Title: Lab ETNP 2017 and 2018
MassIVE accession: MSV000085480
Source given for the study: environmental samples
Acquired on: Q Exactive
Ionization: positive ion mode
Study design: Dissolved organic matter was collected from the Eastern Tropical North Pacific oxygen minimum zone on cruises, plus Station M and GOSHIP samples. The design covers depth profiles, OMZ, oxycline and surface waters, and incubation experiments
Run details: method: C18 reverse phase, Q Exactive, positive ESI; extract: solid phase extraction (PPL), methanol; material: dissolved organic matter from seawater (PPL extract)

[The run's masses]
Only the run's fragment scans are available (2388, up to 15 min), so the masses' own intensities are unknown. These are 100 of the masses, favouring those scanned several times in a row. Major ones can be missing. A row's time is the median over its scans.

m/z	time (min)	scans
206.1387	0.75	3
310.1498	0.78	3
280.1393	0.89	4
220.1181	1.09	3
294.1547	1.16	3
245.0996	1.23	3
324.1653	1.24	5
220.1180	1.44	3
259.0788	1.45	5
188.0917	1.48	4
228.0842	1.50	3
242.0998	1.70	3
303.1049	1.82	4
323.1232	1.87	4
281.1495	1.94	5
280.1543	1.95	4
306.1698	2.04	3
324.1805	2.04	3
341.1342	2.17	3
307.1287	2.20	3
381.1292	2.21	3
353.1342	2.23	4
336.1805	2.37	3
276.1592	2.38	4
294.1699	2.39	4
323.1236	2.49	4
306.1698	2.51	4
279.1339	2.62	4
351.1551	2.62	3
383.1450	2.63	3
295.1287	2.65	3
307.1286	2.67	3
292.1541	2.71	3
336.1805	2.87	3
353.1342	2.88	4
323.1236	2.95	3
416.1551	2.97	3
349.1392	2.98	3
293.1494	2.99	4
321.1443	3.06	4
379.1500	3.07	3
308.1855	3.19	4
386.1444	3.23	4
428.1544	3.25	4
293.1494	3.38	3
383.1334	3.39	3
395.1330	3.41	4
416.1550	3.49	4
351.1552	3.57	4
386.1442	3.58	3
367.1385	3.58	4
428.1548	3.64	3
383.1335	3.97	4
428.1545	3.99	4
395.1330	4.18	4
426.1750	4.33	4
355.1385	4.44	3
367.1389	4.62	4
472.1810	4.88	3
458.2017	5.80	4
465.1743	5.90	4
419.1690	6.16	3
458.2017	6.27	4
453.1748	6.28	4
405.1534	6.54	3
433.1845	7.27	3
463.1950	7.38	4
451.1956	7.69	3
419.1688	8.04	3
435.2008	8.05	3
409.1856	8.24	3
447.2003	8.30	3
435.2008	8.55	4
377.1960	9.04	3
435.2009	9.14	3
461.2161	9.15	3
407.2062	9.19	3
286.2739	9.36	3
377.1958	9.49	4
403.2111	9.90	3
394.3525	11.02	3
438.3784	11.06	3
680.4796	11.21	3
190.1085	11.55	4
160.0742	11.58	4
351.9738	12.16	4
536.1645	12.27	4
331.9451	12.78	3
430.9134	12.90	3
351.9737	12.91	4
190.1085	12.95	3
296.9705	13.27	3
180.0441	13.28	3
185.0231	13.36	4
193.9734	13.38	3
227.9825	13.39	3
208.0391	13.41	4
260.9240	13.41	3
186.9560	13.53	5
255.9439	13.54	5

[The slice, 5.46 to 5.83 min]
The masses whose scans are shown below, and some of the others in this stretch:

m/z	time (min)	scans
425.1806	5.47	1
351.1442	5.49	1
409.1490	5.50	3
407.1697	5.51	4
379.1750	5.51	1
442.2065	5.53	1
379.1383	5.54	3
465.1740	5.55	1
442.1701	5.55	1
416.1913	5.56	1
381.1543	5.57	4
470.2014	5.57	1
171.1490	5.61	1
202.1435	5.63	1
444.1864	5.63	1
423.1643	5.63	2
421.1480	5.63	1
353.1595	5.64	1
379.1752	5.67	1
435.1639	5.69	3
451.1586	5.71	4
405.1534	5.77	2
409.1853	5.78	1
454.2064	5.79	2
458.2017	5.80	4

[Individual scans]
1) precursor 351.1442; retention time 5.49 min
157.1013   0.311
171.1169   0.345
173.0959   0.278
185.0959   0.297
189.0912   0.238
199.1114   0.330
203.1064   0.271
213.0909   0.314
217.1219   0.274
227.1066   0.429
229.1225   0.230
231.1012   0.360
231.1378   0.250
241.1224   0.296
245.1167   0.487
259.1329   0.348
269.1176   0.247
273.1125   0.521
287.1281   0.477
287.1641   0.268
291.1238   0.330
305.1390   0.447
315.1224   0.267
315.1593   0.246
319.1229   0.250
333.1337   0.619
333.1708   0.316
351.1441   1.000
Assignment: Ion C18H23O7+, likely [M+H]+ of C18H22O7; structure open.
Peak formulas, by exact mass:
  157.1013 C12H13+
  171.1169 C13H15+
  173.0959 C12H13O+
  185.0959 C13H13O+
  189.0912 C12H13O2+
  199.1114 C14H15O+
  203.1064 C13H15O2+
  213.0909 C14H13O2+
  217.1219 C14H17O2+
  227.1066 C15H15O2+
  229.1225 C15H17O2+
  231.1012 C14H15O3+
  231.1378 C15H19O2+
  241.1224 C16H17O2+
  245.1167 C15H17O3+
  259.1329 C16H19O3+ loss of C2H4O4
  269.1176 C17H17O3+
  273.1125 C16H17O4+ loss of C2H6O3
  287.1281 C17H19O4+ loss of CH2O2 + H2O
  305.1390 C17H21O5+ loss of CH2O2
  315.1224 C18H19O5+ loss of 2 H2O
  333.1337 C18H21O6+ loss of H2O
  351.1441 C18H23O7+ precursor

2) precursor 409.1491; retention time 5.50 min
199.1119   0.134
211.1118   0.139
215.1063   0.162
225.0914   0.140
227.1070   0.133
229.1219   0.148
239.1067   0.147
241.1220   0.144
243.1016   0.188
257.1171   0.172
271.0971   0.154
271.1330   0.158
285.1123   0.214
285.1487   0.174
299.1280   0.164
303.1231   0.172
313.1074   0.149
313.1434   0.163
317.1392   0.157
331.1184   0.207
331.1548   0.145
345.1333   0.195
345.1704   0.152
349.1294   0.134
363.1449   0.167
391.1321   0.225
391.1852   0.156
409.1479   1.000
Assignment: Ion C20H25O9+, likely [M+H]+ of C20H24O9; structure open.
Peak formulas, by exact mass:
  199.1119 C14H15O+
  211.1118 C15H15O+
  215.1063 C14H15O2+
  225.0914 C15H13O2+
  227.1070 C15H15O2+
  229.1219 C15H17O2+
  239.1067 C16H15O2+
  241.1220 C16H17O2+
  243.1016 C15H15O3+
  257.1171 C16H17O3+
  271.0971 C16H15O4+
  271.1330 C17H19O3+
  285.1123 C17H17O4+
  285.1487 C18H21O3+
  299.1280 C18H19O4+
  303.1231 C17H19O5+
  313.1074 C18H17O5+
  313.1434 C19H21O4+ loss of CH4O5
  317.1392 C18H21O5+ loss of C2H4O4
  331.1184 C18H19O6+ loss of C2H6O3
  331.1548 C19H23O5+ loss of CH2O4
  345.1333 C19H21O6+ loss of CH2O2 + H2O
  409.1479 C20H25O9+ precursor

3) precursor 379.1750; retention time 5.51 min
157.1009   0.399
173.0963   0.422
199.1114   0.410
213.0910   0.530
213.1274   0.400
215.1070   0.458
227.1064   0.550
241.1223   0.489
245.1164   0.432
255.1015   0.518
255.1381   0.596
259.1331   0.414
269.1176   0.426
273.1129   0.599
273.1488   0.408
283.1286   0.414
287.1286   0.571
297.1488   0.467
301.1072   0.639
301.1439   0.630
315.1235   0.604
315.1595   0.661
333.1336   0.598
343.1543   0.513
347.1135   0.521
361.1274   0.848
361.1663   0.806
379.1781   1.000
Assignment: Ion C20H27O7+, likely [M+H]+ of C20H26O7; structure open.
Peak formulas, by exact mass:
  157.1009 C12H13+
  173.0963 C12H13O+
  199.1114 C14H15O+
  213.0910 C14H13O2+
  213.1274 C15H17O+
  215.1070 C14H15O2+
  227.1064 C15H15O2+
  241.1223 C16H17O2+
  245.1164 C15H17O3+
  255.1381 C17H19O2+
  259.1331 C16H19O3+
  269.1176 C17H17O3+
  273.1129 C16H17O4+
  273.1488 C17H21O3+
  287.1286 C17H19O4+ loss of C3H8O3
  297.1488 C19H21O3+
  301.1072 C17H17O5+
  301.1439 C18H21O4+ loss of C2H6O3
  315.1235 C18H19O5+
  315.1595 C19H23O4+ loss of CH2O2 + H2O
  333.1336 C18H21O6+ loss of C2H6O
  343.1543 C20H23O5+ loss of 2 H2O
  379.1781 C20H27O7+ precursor

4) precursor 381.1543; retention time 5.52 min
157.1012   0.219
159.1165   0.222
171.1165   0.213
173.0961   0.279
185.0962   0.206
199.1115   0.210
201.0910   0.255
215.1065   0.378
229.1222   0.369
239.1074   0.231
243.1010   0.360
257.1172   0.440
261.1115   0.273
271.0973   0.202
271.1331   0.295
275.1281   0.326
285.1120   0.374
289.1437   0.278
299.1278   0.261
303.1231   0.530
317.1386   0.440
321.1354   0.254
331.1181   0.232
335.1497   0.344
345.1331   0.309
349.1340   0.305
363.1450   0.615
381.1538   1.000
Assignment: Ion C19H25O8+, likely [M+H]+ of C19H24O8; structure open.
Peak formulas, by exact mass:
  157.1012 C12H13+
  159.1165 C12H15+
  171.1165 C13H15+
  173.0961 C12H13O+
  185.0962 C13H13O+
  199.1115 C14H15O+
  201.0910 C13H13O2+
  215.1065 C14H15O2+
  229.1222 C15H17O2+
  239.1074 C16H15O2+
  243.1010 C15H15O3+
  257.1172 C16H17O3+
  261.1115 C15H17O4+
  271.0973 C16H15O4+
  271.1331 C17H19O3+
  275.1281 C16H19O4+
  285.1120 C17H17O4+
  289.1437 C17H21O4+ loss of C2H4O4
  299.1278 C18H19O4+
  303.1231 C17H19O5+ loss of C2H6O3
  317.1386 C18H21O5+ loss of CH2O2 + H2O
  331.1181 C18H19O6+
  335.1497 C18H23O6+ loss of CH2O2
  345.1331 C19H21O6+ loss of 2 H2O
  381.1538 C19H25O8+ precursor

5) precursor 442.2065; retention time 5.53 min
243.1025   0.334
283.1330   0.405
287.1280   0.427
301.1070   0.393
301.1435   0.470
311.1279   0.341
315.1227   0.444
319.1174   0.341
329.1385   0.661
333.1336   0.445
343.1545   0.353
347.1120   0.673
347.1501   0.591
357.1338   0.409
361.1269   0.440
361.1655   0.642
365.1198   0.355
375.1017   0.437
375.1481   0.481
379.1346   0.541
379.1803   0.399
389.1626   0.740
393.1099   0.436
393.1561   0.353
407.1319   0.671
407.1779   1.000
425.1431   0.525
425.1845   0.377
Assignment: Ion formula C21H32NO9+; adduct and structure open. A better scan would help confirm this.

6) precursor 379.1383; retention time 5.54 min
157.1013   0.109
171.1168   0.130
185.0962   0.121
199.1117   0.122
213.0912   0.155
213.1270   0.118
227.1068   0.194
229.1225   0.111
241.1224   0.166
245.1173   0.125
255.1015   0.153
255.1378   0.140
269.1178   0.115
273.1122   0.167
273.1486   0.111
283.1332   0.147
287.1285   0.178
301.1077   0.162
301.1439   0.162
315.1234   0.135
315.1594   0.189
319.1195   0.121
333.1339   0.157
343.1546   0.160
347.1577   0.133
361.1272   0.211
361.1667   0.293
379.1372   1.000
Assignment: Ion formula probably C19H23O8+.
Peak formulas, by exact mass:
  157.1013 C12H13+
  171.1168 C13H15+
  185.0962 C13H13O+
  199.1117 C14H15O+
  213.0912 C14H13O2+
  213.1270 C15H17O+
  227.1068 C15H15O2+
  229.1225 C15H17O2+
  241.1224 C16H17O2+
  245.1173 C15H17O3+
  255.1015 C16H15O3+
  255.1378 C17H19O2+
  269.1178 C17H17O3+
  273.1122 C16H17O4+
  273.1486 C17H21O3+
  283.1332 C18H19O3+ loss of CH4O5
  287.1285 C17H19O4+ loss of C2H4O4
  301.1077 C17H17O5+ loss of C2H6O3
  301.1439 C18H21O4+ loss of CH2O4
  315.1234 C18H19O5+ loss of CH2O2 + H2O
  333.1339 C18H21O6+ loss of CH2O2
  361.1272 C19H21O7+ loss of H2O
  379.1372 C19H23O8+ precursor

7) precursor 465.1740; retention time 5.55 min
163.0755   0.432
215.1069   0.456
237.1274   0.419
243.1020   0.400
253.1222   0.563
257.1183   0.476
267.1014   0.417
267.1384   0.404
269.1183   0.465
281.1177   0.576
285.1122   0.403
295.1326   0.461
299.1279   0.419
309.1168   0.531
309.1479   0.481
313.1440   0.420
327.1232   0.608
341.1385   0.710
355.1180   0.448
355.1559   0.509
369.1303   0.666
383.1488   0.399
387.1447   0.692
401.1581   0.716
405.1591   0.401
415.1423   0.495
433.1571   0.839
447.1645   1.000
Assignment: Ion formula probably C23H29O10+. A better scan would help confirm this.
Peak formulas, by exact mass:
  163.0755 C10H11O2+
  215.1069 C14H15O2+
  237.1274 C17H17O+
  243.1020 C15H15O3+
  253.1222 C17H17O2+
  267.1014 C17H15O3+
  267.1384 C18H19O2+
  281.1177 C18H17O3+
  285.1122 C17H17O4+
  295.1326 C19H19O3+
  299.1279 C18H19O4+
  309.1479 C20H21O3+
  313.1440 C19H21O4+
  327.1232 C19H19O5+
  341.1385 C20H21O5+
  355.1180 C20H19O6+
  383.1488 C22H23O6+
  387.1447 C21H23O7+ loss of C2H6O3
  447.1645 C23H27O9+ loss of H2O

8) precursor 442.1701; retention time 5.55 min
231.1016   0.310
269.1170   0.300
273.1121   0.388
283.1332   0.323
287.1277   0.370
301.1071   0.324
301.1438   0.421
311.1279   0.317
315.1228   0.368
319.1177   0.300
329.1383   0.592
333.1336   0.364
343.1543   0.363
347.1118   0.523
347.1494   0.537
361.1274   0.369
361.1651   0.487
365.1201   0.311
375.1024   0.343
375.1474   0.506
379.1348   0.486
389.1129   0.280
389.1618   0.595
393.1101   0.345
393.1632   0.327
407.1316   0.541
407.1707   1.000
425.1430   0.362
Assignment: Ion C20H28NO10+, likely [M+NH4]+ of C20H24O10; structure open.
Peak formulas, by exact mass:
  231.1016 C14H15O3+
  269.1170 C17H17O3+
  273.1121 C16H17O4+
  283.1332 C18H19O3+
  287.1277 C17H19O4+
  301.1071 C17H17O5+
  301.1438 C18H21O4+
  311.1279 C19H19O4+
  315.1228 C18H19O5+
  319.1177 C17H19O6+
  329.1383 C19H21O5+
  333.1336 C18H21O6+
  347.1118 C18H19O7+
  347.1494 C19H23O6+ loss of CH5NO4
  361.1274 C19H21O7+
  425.1430 C20H25O10+ loss of NH3

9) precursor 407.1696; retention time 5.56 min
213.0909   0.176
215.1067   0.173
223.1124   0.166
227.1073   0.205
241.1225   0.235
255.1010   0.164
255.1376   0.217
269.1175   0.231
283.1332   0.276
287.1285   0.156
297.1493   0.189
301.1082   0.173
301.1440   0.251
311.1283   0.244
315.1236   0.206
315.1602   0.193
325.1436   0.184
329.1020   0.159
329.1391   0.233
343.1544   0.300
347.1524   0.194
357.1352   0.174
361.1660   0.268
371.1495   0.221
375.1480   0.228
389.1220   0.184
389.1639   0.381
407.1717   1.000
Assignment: Ion C21H27O8+, likely [M+H]+ of C21H26O8; structure open.
Peak formulas, by exact mass:
  213.0909 C14H13O2+
  215.1067 C14H15O2+
  223.1124 C16H15O+
  227.1073 C15H15O2+
  241.1225 C16H17O2+
  255.1010 C16H15O3+
  255.1376 C17H19O2+
  269.1175 C17H17O3+
  283.1332 C18H19O3+
  287.1285 C17H19O4+
  297.1493 C19H21O3+
  301.1440 C18H21O4+
  311.1283 C19H19O4+
  315.1236 C18H19O5+ loss of C3H8O3
  325.1436 C20H21O4+
  329.1020 C18H17O6+
  329.1391 C19H21O5+ loss of C2H6O3
  343.1544 C20H23O5+ loss of CH2O2 + H2O
  371.1495 C21H23O6+ loss of 2 H2O
  407.1717 C21H27O8+ precursor

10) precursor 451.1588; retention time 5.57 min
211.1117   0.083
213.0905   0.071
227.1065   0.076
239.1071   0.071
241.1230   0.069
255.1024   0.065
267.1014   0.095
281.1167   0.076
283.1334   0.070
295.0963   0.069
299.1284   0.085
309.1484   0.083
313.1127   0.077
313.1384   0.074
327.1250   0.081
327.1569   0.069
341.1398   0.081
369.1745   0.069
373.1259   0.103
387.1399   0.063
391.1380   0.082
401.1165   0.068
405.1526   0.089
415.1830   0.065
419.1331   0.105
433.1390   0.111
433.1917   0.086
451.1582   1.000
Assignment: Reads as metal adduct ion.

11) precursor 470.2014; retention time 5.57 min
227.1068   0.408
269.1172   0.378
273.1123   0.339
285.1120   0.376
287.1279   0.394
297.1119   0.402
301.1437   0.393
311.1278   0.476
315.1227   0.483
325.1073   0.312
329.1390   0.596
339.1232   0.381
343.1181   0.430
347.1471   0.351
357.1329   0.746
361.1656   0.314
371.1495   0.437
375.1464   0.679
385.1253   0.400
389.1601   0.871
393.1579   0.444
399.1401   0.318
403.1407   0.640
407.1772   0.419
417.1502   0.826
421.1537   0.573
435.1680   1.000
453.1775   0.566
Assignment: Ion C22H32NO10+, likely [M+NH4]+ of C22H28O10; structure open.
Peak formulas, by exact mass:
  227.1068 C15H15O2+
  273.1123 C16H17O4+
  287.1279 C17H19O4+
  301.1437 C18H21O4+
  311.1278 C19H19O4+
  325.1073 C19H17O5+
  329.1390 C19H21O5+
  339.1232 C20H19O5+
  343.1181 C19H19O6+
  357.1329 C20H21O6+
  361.1656 C20H25O6+
  371.1495 C21H23O6+
  389.1601 C21H25O7+

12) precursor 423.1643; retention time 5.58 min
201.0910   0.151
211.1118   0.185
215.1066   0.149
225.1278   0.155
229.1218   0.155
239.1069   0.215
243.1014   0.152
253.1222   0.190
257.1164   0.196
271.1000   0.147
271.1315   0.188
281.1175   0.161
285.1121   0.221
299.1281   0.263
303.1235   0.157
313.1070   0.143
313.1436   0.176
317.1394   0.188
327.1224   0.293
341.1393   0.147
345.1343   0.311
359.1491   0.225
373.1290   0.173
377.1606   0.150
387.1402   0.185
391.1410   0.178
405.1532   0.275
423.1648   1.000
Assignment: Ion C21H27O9+, likely [M+H]+ of C21H26O9; structure open.
Peak formulas, by exact mass:
  201.0910 C13H13O2+
  211.1118 C15H15O+
  215.1066 C14H15O2+
  225.1278 C16H17O+
  229.1218 C15H17O2+
  239.1069 C16H15O2+
  243.1014 C15H15O3+
  253.1222 C17H17O2+
  257.1164 C16H17O3+
  281.1175 C18H17O3+
  285.1121 C17H17O4+
  299.1281 C18H19O4+
  303.1235 C17H19O5+
  313.1070 C18H17O5+
  313.1436 C19H21O4+
  327.1224 C19H19O5+
  341.1393 C20H21O5+
  345.1343 C19H21O6+ loss of C2H6O3
  359.1491 C20H23O6+ loss of CH2O2 + H2O
  373.1290 C20H21O7+
  377.1606 C20H25O7+ loss of CH2O2
  405.1532 C21H25O8+ loss of H2O
  423.1648 C21H27O9+ precursor

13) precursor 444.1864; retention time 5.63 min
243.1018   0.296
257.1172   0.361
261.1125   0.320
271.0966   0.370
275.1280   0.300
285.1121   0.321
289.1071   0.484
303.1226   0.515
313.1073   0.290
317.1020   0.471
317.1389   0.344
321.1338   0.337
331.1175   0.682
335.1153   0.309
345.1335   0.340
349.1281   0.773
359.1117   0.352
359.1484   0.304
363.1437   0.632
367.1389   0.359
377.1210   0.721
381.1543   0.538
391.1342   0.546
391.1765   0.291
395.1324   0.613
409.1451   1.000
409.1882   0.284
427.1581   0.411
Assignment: Ion C20H30NO10+, likely [M+NH4]+ of C20H26O10; structure open.
Peak formulas, by exact mass:
  243.1018 C15H15O3+
  261.1125 C15H17O4+
  275.1280 C16H19O4+
  285.1121 C17H17O4+
  303.1226 C17H19O5+
  313.1073 C18H17O5+
  317.1020 C17H17O6+
  317.1389 C18H21O5+
  321.1338 C17H21O6+
  331.1175 C18H19O6+
  345.1335 C19H21O6+
  349.1281 C18H21O7+
  359.1117 C19H19O7+
  363.1437 C19H23O7+
  367.1389 C18H23O8+ loss of C2H7NO2
  381.1543 C19H25O8+ loss of CH5NO2

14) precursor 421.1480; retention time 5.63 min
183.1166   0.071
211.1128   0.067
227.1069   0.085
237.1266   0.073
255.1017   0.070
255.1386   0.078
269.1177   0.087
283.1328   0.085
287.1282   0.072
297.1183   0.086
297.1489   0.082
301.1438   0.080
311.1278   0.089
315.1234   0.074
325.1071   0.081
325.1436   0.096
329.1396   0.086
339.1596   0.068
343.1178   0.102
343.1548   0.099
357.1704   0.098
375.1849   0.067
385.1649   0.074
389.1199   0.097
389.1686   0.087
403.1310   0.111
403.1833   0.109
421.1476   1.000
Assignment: Ion formula C21H25O9+; adduct and structure open. Possibly formed in the source.
Peak formulas, by exact mass:
  183.1166 C14H15+
  227.1069 C15H15O2+
  237.1266 C17H17O+
  255.1017 C16H15O3+
  255.1386 C17H19O2+
  269.1177 C17H17O3+
  283.1328 C18H19O3+
  287.1282 C17H19O4+
  297.1489 C19H21O3+
  301.1438 C18H21O4+
  311.1278 C19H19O4+
  315.1234 C18H19O5+
  325.1071 C19H17O5+
  325.1436 C20H21O4+ loss of CH4O5
  343.1178 C19H19O6+ loss of C2H6O3
  343.1548 C20H23O5+ loss of CH2O4
  421.1476 C21H25O9+ precursor

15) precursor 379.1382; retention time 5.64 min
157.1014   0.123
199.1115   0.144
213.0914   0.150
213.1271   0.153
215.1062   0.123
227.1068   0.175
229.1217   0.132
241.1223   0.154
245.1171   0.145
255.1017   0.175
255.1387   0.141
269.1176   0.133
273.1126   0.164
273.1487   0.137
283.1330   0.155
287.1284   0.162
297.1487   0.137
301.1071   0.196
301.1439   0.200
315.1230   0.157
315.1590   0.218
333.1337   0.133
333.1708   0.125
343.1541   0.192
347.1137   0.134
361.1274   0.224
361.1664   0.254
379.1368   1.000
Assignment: Ion formula probably C19H23O8+.
Peak formulas, by exact mass:
  157.1014 C12H13+
  199.1115 C14H15O+
  213.0914 C14H13O2+
  213.1271 C15H17O+
  215.1062 C14H15O2+
  227.1068 C15H15O2+
  229.1217 C15H17O2+
  241.1223 C16H17O2+
  245.1171 C15H17O3+
  255.1017 C16H15O3+
  255.1387 C17H19O2+
  269.1176 C17H17O3+
  273.1126 C16H17O4+
  273.1487 C17H21O3+
  283.1330 C18H19O3+ loss of CH4O5
  287.1284 C17H19O4+ loss of C2H4O4
  301.1071 C17H17O5+ loss of C2H6O3
  301.1439 C18H21O4+ loss of CH2O4
  315.1230 C18H19O5+ loss of CH2O2 + H2O
  333.1337 C18H21O6+ loss of CH2O2
  361.1274 C19H21O7+ loss of H2O
  379.1368 C19H23O8+ precursor

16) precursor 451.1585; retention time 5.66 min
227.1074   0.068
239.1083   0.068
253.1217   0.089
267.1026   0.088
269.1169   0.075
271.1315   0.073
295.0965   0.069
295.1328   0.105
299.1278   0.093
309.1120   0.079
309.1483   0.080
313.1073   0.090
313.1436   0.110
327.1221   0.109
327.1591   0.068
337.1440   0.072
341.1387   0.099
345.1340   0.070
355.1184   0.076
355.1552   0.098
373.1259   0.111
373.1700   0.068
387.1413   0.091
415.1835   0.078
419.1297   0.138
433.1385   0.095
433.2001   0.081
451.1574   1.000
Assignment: Ion formula probably C22H27O10+. A better scan would help confirm this.
Peak formulas, by exact mass:
  227.1074 C15H15O2+
  253.1217 C17H17O2+
  269.1169 C17H17O3+
  295.1328 C19H19O3+
  299.1278 C18H19O4+
  309.1120 C19H17O4+
  309.1483 C20H21O3+
  313.1073 C18H17O5+
  313.1436 C19H21O4+
  327.1221 C19H19O5+
  327.1591 C20H23O4+
  337.1440 C21H21O4+
  341.1387 C20H21O5+
  345.1340 C19H21O6+
  355.1184 C20H19O6+
  451.1574 C22H27O10+ precursor

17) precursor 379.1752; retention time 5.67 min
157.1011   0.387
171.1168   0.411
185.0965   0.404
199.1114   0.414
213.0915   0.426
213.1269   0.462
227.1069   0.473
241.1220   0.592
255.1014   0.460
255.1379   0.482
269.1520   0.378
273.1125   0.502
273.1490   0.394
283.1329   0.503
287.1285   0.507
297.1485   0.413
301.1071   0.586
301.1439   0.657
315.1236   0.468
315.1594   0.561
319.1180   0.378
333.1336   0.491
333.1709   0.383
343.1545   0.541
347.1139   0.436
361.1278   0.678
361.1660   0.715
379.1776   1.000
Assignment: Ion C20H27O7+, likely [M+H]+ of C20H26O7; structure open.
Peak formulas, by exact mass:
  157.1011 C12H13+
  171.1168 C13H15+
  185.0965 C13H13O+
  199.1114 C14H15O+
  213.0915 C14H13O2+
  213.1269 C15H17O+
  227.1069 C15H15O2+
  241.1220 C16H17O2+
  255.1379 C17H19O2+
  273.1125 C16H17O4+
  273.1490 C17H21O3+
  283.1329 C18H19O3+
  287.1285 C17H19O4+ loss of C3H8O3
  297.1485 C19H21O3+
  301.1071 C17H17O5+
  301.1439 C18H21O4+ loss of C2H6O3
  315.1236 C18H19O5+
  315.1594 C19H23O4+ loss of CH2O2 + H2O
  319.1180 C17H19O6+ loss of C3H8O
  333.1336 C18H21O6+ loss of C2H6O
  343.1545 C20H23O5+ loss of 2 H2O
  379.1776 C20H27O7+ precursor

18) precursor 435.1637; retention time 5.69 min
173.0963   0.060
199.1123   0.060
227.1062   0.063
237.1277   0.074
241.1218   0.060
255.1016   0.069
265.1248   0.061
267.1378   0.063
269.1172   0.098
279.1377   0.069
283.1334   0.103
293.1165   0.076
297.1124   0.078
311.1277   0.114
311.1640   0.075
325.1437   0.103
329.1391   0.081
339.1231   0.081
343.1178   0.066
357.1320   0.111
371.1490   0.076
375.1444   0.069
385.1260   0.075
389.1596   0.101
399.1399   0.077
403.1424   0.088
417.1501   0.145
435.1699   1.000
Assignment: Reads as metal adduct ion.

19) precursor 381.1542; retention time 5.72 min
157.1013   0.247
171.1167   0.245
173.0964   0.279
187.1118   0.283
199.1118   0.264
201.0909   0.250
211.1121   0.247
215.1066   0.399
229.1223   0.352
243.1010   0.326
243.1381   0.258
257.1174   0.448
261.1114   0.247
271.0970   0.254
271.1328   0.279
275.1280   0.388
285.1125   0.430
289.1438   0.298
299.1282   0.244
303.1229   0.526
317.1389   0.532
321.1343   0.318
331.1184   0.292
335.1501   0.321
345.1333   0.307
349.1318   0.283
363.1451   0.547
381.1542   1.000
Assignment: Ion C19H25O8+, likely [M+H]+ of C19H24O8; structure open.
Peak formulas, by exact mass:
  157.1013 C12H13+
  171.1167 C13H15+
  173.0964 C12H13O+
  187.1118 C13H15O+
  199.1118 C14H15O+
  201.0909 C13H13O2+
  211.1121 C15H15O+
  215.1066 C14H15O2+
  229.1223 C15H17O2+
  243.1010 C15H15O3+
  243.1381 C16H19O2+
  257.1174 C16H17O3+
  261.1114 C15H17O4+
  271.0970 C16H15O4+
  271.1328 C17H19O3+
  275.1280 C16H19O4+
  285.1125 C17H17O4+
  289.1438 C17H21O4+ loss of C2H4O4
  299.1282 C18H19O4+
  303.1229 C17H19O5+ loss of C2H6O3
  317.1389 C18H21O5+ loss of CH2O2 + H2O
  331.1184 C18H19O6+
  345.1333 C19H21O6+ loss of 2 H2O
  381.1542 C19H25O8+ precursor

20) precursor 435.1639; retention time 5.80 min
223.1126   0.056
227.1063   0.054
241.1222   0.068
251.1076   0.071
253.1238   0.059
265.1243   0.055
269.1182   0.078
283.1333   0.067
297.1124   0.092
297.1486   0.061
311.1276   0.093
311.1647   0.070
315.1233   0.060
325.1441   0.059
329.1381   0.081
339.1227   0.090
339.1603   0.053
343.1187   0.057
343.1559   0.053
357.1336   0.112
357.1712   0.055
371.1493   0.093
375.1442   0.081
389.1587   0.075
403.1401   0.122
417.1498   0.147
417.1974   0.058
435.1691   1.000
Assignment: Reads as metal adduct ion.

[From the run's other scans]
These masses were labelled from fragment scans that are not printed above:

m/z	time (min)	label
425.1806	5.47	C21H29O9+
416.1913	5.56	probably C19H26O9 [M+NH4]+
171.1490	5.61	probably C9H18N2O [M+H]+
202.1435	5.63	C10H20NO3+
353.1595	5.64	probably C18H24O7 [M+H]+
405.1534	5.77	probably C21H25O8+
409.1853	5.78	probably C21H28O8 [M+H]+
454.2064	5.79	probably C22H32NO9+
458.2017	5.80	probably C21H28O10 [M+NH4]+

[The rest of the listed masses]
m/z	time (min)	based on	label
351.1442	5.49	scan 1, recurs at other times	probably C18H22O7 [M+H]+ (perhaps background, or a peak's tail)
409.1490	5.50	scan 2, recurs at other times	probably C20H24O9 [M+H]+ (perhaps background, or a peak's tail)
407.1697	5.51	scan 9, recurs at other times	probably C21H26O8 [M+H]+ (perhaps background, or a peak's tail)
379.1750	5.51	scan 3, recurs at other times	probably C20H26O7 [M+H]+ (perhaps background, or a peak's tail)
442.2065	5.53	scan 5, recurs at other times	probably C21H32NO9+ (perhaps background, or a peak's tail)
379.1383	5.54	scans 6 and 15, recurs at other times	tentatively C19H23O8+ (perhaps background, or a peak's tail)
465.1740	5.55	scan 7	tentatively C23H29O10+
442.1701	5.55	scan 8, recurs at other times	probably C20H24O10 [M+NH4]+ (perhaps background, or a peak's tail)
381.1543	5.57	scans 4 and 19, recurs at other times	probably C19H24O8 [M+H]+ (perhaps background, or a peak's tail)
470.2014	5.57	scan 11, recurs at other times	probably C22H28O10 [M+NH4]+ (perhaps background, or a peak's tail)
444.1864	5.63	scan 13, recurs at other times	probably C20H26O10 [M+NH4]+ (perhaps background, or a peak's tail)
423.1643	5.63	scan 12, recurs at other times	probably C21H26O9 [M+H]+ (perhaps background, or a peak's tail)
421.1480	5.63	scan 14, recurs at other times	probably C21H25O9+ (perhaps background, or a peak's tail)
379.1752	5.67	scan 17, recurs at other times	probably C20H26O7 [M+H]+ (perhaps background, or a peak's tail)
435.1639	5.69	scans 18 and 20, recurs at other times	probably a metal adduct ion (perhaps background, or a peak's tail)
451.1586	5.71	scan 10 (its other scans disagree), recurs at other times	probably a metal adduct ion (perhaps background, or a peak's tail)